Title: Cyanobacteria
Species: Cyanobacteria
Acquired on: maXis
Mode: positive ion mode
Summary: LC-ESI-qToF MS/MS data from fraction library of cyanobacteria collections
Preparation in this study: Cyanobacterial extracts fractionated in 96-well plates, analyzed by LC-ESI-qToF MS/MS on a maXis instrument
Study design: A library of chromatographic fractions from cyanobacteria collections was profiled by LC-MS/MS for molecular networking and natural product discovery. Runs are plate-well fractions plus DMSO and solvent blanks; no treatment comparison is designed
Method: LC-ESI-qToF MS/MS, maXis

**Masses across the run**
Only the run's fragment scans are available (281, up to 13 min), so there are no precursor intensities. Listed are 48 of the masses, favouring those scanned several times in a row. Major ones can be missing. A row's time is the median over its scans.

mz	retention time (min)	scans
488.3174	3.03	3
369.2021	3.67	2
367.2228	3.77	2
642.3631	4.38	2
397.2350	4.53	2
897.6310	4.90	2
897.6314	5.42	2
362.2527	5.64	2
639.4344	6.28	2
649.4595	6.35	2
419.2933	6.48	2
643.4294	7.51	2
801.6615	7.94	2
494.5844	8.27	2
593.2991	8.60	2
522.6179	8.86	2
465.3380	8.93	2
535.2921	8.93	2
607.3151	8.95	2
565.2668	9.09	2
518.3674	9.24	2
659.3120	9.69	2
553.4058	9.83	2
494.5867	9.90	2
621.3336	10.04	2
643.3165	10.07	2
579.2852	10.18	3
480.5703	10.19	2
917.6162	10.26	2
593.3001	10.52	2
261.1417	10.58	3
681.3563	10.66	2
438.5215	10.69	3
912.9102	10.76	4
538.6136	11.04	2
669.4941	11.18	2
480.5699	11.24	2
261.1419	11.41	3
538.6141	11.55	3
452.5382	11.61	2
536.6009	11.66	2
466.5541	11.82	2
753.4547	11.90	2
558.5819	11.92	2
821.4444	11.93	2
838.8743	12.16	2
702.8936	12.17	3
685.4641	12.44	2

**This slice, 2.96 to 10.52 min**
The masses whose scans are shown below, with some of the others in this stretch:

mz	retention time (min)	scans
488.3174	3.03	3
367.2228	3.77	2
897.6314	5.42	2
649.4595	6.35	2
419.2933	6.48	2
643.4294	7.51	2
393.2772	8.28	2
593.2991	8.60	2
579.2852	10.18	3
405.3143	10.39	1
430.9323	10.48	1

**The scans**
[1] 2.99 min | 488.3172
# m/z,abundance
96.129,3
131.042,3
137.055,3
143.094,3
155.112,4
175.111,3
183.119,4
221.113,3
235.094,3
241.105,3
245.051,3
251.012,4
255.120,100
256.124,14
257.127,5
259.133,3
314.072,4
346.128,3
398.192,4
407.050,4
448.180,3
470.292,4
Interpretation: Tentative composition C32H42NO3+. (p = 0.56).
Assigned peaks: m/z 255.120 C20H15+

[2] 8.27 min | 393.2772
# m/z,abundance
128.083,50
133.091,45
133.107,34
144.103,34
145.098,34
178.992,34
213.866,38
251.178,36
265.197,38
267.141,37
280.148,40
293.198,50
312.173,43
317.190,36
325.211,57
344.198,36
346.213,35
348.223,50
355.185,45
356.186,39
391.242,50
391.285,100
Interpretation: Tentative composition C25H38NaO2+. Another ion of the same compound would help confirm this.

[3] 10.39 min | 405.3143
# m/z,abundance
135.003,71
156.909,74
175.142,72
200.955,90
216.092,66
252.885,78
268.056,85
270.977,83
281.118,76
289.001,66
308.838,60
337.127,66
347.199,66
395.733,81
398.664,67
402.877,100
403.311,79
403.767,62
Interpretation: Tentative composition C27H42NaO+. Another ion of the same compound would help confirm this.

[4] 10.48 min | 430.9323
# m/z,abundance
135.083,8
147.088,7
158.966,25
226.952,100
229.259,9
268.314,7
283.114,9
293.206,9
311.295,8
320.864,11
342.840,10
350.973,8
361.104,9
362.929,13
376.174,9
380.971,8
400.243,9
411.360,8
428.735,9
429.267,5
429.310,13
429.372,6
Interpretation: Reads as inorganic or metal-containing ion. This scan alone may not settle the call. (p = 0.74)

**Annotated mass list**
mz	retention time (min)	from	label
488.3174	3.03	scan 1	tentatively C32H42NO3+
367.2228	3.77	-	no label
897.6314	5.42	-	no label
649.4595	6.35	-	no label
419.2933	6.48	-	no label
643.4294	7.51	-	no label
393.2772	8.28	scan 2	tentatively C25H38NaO2+
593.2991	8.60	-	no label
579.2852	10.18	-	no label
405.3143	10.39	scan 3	tentatively C27H42NaO+
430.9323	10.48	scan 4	probably an inorganic or metal-containing ion